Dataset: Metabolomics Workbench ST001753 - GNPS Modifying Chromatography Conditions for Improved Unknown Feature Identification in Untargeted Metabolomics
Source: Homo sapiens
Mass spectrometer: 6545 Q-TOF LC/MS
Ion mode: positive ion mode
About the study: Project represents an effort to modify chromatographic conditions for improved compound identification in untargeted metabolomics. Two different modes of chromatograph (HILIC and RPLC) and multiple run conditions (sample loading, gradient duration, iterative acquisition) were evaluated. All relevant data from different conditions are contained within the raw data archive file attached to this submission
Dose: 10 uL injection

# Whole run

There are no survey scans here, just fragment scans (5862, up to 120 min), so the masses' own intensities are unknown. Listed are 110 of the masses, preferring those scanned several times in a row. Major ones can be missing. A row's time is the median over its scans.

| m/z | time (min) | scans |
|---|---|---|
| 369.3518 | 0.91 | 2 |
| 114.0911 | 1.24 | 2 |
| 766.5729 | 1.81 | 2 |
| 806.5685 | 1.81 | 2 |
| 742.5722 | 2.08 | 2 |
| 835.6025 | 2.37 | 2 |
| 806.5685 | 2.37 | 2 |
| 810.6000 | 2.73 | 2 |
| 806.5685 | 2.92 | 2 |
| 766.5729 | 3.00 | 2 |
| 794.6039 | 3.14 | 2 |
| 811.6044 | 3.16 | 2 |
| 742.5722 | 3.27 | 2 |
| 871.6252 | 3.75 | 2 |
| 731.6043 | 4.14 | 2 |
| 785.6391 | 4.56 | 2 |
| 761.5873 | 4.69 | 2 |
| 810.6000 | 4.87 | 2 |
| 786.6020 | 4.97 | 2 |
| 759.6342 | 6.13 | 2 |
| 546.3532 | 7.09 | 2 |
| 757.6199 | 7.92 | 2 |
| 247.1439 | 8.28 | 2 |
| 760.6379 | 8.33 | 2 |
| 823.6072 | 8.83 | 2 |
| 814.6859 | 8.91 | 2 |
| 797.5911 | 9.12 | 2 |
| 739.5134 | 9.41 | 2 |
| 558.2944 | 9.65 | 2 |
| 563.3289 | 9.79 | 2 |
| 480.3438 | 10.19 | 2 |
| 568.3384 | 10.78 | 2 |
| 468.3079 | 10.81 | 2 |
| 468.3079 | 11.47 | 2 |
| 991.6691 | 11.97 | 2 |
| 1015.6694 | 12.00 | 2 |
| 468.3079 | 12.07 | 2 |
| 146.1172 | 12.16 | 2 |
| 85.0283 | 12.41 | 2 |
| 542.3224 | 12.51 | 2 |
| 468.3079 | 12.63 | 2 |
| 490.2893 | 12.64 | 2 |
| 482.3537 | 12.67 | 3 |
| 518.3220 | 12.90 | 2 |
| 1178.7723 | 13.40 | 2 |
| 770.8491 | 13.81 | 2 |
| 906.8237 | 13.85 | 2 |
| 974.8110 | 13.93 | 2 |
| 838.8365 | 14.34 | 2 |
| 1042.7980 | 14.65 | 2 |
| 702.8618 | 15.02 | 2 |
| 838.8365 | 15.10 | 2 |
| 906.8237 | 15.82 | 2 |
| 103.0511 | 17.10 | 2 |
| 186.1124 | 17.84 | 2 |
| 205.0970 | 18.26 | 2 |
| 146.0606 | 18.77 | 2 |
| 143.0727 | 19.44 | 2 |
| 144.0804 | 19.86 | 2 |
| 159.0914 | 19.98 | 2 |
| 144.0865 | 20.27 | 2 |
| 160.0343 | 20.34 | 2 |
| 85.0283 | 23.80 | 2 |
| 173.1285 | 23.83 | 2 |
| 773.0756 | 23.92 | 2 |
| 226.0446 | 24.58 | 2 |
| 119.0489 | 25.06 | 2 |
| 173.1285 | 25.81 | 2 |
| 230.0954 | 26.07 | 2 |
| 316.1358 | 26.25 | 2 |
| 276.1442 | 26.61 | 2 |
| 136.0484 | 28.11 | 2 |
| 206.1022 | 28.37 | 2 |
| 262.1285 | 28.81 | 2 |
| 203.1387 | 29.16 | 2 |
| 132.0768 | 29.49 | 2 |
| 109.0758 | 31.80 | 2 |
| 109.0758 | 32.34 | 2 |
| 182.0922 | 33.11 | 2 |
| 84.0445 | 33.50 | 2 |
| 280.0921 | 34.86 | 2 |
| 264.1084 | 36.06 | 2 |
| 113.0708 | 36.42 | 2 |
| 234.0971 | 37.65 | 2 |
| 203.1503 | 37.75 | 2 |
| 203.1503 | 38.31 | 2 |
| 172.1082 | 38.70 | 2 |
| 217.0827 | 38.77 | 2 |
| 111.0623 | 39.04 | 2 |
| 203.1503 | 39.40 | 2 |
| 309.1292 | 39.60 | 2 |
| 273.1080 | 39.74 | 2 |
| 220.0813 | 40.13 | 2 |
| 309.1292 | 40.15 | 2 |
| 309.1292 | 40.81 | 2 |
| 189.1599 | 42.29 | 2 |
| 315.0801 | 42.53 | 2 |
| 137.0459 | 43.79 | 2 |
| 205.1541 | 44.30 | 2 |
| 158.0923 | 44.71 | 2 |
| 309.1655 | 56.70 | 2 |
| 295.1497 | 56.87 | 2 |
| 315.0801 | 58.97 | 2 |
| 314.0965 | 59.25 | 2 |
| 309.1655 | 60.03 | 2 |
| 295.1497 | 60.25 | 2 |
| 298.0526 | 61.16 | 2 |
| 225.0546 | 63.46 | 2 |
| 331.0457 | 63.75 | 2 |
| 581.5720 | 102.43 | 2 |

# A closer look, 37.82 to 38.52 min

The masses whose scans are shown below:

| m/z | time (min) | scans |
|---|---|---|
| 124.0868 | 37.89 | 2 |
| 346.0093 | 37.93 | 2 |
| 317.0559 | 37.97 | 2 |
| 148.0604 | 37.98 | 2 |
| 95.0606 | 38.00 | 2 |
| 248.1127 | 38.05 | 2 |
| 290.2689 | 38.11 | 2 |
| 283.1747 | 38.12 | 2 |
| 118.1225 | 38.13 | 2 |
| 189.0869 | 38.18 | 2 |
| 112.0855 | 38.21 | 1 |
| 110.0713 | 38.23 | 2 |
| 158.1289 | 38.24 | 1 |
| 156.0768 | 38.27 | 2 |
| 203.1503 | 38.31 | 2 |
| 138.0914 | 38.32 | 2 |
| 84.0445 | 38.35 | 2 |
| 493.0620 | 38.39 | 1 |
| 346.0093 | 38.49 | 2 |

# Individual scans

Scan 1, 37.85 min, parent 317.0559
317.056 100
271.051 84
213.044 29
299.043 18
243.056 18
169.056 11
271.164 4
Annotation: Neutral losses: CH2O2 to 271.051, C2H2O3 to 243.056. Candidate ion formulas, none certain: C15H10FN2O5+ 0.68. Top candidate: [M+H]+ of C15H9FN2O5. Assuming C15H10FN2O5+: fragments: 271.051 C14H8FN2O3+, 243.056 C13H8FN2O2+. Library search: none.

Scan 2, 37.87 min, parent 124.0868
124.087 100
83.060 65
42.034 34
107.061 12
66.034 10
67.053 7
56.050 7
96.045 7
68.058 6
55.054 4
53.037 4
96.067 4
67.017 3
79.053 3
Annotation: Ion formula C6H10N3+; adduct and structure open. Estimated probability 1.00.
Peaks:
124.087 C6H10N3+ (precursor)
107.061 C6H7N2+
83.060 C4H7N2+
66.034 C4H4N+
56.050 C3H6N+
55.054 C4H7+
42.034 C2H4N+

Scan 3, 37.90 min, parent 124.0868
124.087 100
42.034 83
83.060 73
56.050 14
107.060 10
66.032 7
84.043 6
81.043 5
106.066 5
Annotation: Ion formula C6H10N3+; adduct and structure open. Estimated probability 1.00.
Peaks:
124.087 C6H10N3+ (precursor)
107.060 C6H7N2+
83.060 C4H7N2+
56.050 C3H6N+
42.034 C2H4N+

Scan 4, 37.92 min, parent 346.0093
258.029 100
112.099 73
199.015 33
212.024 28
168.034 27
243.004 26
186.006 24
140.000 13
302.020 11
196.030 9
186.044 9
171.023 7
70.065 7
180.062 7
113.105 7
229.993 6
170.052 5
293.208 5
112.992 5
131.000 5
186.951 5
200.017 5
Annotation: Neutral losses: CO2 to 302.020. Low-mass fragments fit 70.065 C4H8N+. No confident formula. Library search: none.

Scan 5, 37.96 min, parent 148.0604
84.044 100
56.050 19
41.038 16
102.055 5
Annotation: Putatively glutamic acid (C5H9NO4, [M+H]+): NC(CCC(=O)O)C(=O)O. Belongs to Carboxylic acids and derivatives.
Peaks:
102.055 C4H8NO2+
84.044 C4H6NO+
56.050 C3H6N+
41.038 C3H5+

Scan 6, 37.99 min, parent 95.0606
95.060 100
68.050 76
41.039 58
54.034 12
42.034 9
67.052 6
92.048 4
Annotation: Ion C5H7N2+, likely [M+H]+ of C5H6N2; structure open. Estimated probability 0.99.
Peaks:
95.060 C5H7N2+ (precursor)
68.050 C4H6N+
54.034 C3H4N+
42.034 C2H4N+
41.039 C3H5+

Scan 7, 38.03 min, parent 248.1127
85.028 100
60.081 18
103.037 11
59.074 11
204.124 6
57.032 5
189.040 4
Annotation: [M+H]+ of CAR 3:1;O2, C10H17NO6 (rule-based lipid annotation). The places of the oxygens and of any double bond are not determined.
Peaks:
85.028 C4H5O2+
60.081 C3H10N+

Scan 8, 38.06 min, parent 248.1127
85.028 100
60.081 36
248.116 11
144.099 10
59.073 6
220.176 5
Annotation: Fragments are those of a acylcarnitine. Mass fits CAR 3:1;O2, C10H17NO6, as [M+H]+. Only the carbons, unsaturation and extra oxygens of the chain are known.
Peaks:
85.028 C4H5O2+
60.081 C3H10N+

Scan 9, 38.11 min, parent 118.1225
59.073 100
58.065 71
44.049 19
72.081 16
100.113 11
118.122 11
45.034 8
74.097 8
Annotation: Likely N,N-Diethylethanolamine, CCN(CC)CCO (C6H15NO, [M+H]+). Estimated probability 0.80. Likely class: Organonitrogen compounds.
Chance of each structure for C6H15NO [M+H]+:
N,N-Diethylethanolamine, CCN(CC)CCO: 0.80
not listed: 0.20
Peaks:
118.122 C6H16NO+ (precursor)
100.113 C6H14N+
74.097 C4H12N+
72.081 C4H10N+
58.065 C3H8N+
45.034 C2H5O+
44.049 C2H6N+

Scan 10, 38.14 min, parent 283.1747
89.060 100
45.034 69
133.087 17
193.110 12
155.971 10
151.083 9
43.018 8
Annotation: [M+H]+ of C12H26O7; best candidate, uncertain: Hexaethylene glycol, OCCOCCOCCOCCOCCOCCO. Estimated probability 0.67. Likely class: Organooxygen compounds.
Chance of each structure for C12H26O7 [M+H]+:
Hexaethylene glycol, OCCOCCOCCOCCOCCOCCO: 0.67
not listed: 0.33
Peaks:
89.060 C4H9O2+
45.034 C2H5O+
43.018 C2H3O+

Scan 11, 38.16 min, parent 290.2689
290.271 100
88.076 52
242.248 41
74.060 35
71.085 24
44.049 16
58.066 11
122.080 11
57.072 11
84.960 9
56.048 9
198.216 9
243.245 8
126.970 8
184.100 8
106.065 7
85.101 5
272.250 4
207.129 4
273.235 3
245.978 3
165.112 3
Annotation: Candidate ion formulas, none certain: C16H36NO3+ 0.65. Assuming C16H36NO3+: fragments: 242.248 C15H32NO+, 122.080 C4H12NO3+, 88.076 C4H10NO+, 85.101 C6H13+, 74.060 C3H8NO+, 71.085 C5H11+, 58.066 C3H8N+, 56.048 C3H6N+, 44.049 C2H6N+. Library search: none.

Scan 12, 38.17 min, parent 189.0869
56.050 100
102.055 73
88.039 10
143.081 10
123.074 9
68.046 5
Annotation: Ion formula C7H13N2O4+; adduct and structure open. Estimated probability 0.99. Likely class: Carboxylic acids and derivatives.
Peaks:
143.081 C6H11N2O2+
102.055 C4H8NO2+
88.039 C3H6NO2+
56.050 C3H6N+

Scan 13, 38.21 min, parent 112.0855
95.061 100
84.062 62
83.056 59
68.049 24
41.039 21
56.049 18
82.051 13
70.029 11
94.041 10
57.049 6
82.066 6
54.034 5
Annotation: Ion C5H10N3+, likely [M+H]+ of C5H9N3; structure open. Estimated probability 0.74.
Peaks:
95.061 C5H7N2+
68.049 C4H6N+
56.049 C3H6N+
54.034 C3H4N+
41.039 C3H5+

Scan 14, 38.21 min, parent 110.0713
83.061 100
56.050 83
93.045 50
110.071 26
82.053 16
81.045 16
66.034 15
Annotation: Ion formula C5H8N3+; adduct and structure open. Possibly formed in the source. Estimated probability 1.00.
Peaks:
110.071 C5H8N3+ (precursor)
93.045 C5H5N2+
83.061 C4H7N2+
81.045 C4H5N2+
66.034 C4H4N+
56.050 C3H6N+

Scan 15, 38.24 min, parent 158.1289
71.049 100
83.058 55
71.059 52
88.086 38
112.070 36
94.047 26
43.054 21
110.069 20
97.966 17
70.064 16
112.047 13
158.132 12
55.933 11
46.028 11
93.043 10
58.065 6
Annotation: Ion formula probably C7H16N3O+. A better scan would help confirm this.

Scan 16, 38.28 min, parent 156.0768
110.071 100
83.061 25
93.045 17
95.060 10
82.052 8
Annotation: Putatively histidine (C6H9N3O2, [M+H]+): NC(Cc1cnc[nH]1)C(=O)O A positional isomer or stereoisomer could give the same spectrum. Compound class: Organic acids and derivatives / Carboxylic acids and derivatives.
Peaks:
110.071 C5H8N3+ histidine immonium
95.060 C5H7N2+
93.045 C5H5N2+
83.061 C4H7N2+

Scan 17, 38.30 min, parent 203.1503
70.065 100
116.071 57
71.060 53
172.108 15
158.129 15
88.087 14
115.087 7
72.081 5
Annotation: [M+H]+ of Symmetric dimethylarginine (C8H18N4O2); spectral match. CN=C(NC)NCCCC(N)C(=O)O. Belongs to Organic acids and derivatives / Carboxylic acids and derivatives.
Peaks:
172.108 C7H14N3O2+
158.129 C7H16N3O+
116.071 C5H10NO2+
115.087 C5H11N2O+
88.087 C3H10N3+
72.081 C4H10N+
71.060 C3H7N2+
70.065 C4H8N+

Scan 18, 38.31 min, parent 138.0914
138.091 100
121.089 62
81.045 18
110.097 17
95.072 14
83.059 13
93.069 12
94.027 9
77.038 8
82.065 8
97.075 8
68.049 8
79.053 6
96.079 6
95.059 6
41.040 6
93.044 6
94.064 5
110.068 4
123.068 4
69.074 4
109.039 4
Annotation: Ion C8H12NO+, likely [M+H]+ of C8H11NO; structure open. Estimated probability 0.91.
Peaks:
138.091 C8H12NO+ (precursor)
121.089 C8H11N+•
94.064 C6H8N+
82.065 C5H8N+
77.038 C6H5+
68.049 C4H6N+

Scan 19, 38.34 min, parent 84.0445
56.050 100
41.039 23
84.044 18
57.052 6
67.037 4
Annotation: Ion formula C4H6NO+; adduct and structure open. A better scan would help confirm this. Estimated probability 0.98.
Peaks:
84.044 C4H6NO+ (precursor)
56.050 C3H6N+
41.039 C3H5+

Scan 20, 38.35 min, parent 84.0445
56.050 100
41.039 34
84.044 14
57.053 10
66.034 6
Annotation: Ion formula probably C4H6NO+. Estimated probability 0.78.
Peaks:
84.044 C4H6NO+ (precursor)
66.034 C4H4N+
56.050 C3H6N+
41.039 C3H5+

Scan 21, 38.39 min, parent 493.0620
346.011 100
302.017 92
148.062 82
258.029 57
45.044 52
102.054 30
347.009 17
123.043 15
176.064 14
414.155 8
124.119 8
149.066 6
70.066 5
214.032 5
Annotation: Low-mass fragments fit 148.062 C6H6N5+, 70.066 C4H8N+. No confident formula. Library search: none.

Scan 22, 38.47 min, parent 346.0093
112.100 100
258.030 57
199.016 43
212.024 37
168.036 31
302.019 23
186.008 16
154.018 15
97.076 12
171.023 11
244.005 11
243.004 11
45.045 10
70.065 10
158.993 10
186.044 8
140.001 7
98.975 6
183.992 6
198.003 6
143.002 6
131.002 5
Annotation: Neutral losses: CO2 to 302.019. Low-mass fragments fit 97.076 C5H9N2+, 70.065 C4H8N+. No confident formula. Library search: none.

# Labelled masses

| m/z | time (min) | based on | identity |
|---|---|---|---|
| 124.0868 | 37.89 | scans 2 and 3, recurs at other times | C6H10N3+ (perhaps background, or a peak's tail) |
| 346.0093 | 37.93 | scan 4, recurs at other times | not assigned (perhaps background, or a peak's tail) |
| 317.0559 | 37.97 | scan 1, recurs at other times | not assigned (perhaps background, or a peak's tail) |
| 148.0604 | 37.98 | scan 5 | putatively glutamic acid, C5H9NO4 [M+H]+ |
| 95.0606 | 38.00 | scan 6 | probably C5H6N2 [M+H]+ |
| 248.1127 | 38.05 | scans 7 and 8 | CAR 3:1;O2, C10H17NO6 [M+H]+ |
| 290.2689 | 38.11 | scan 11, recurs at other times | not assigned (perhaps background, or a peak's tail) |
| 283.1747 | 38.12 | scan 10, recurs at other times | tentatively Hexaethylene glycol, C12H26O7 [M+H]+, usually a lab contaminant (perhaps background, or a peak's tail) |
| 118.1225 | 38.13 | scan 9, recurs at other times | likely N,N-Diethylethanolamine, C6H15NO [M+H]+, usually a lab contaminant (perhaps background, or a peak's tail) |
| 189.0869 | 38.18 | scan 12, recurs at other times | C7H13N2O4+ (perhaps background, or a peak's tail) |
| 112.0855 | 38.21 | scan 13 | probably C5H9N3 [M+H]+ |
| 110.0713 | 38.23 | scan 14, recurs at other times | C5H8N3+ (perhaps background, or a peak's tail) |
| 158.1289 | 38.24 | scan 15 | tentatively C7H16N3O+ |
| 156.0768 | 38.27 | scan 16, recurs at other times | putatively histidine, C6H9N3O2 [M+H]+ (perhaps background, or a peak's tail) |
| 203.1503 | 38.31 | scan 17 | putatively Symmetric dimethylarginine, C8H18N4O2 [M+H]+ |
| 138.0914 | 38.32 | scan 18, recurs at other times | probably C8H11NO [M+H]+ (perhaps background, or a peak's tail) |
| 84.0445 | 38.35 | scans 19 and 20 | probably C4H6NO+ |
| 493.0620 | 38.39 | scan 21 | not assigned |
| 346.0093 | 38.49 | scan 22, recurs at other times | not assigned (perhaps background, or a peak's tail) |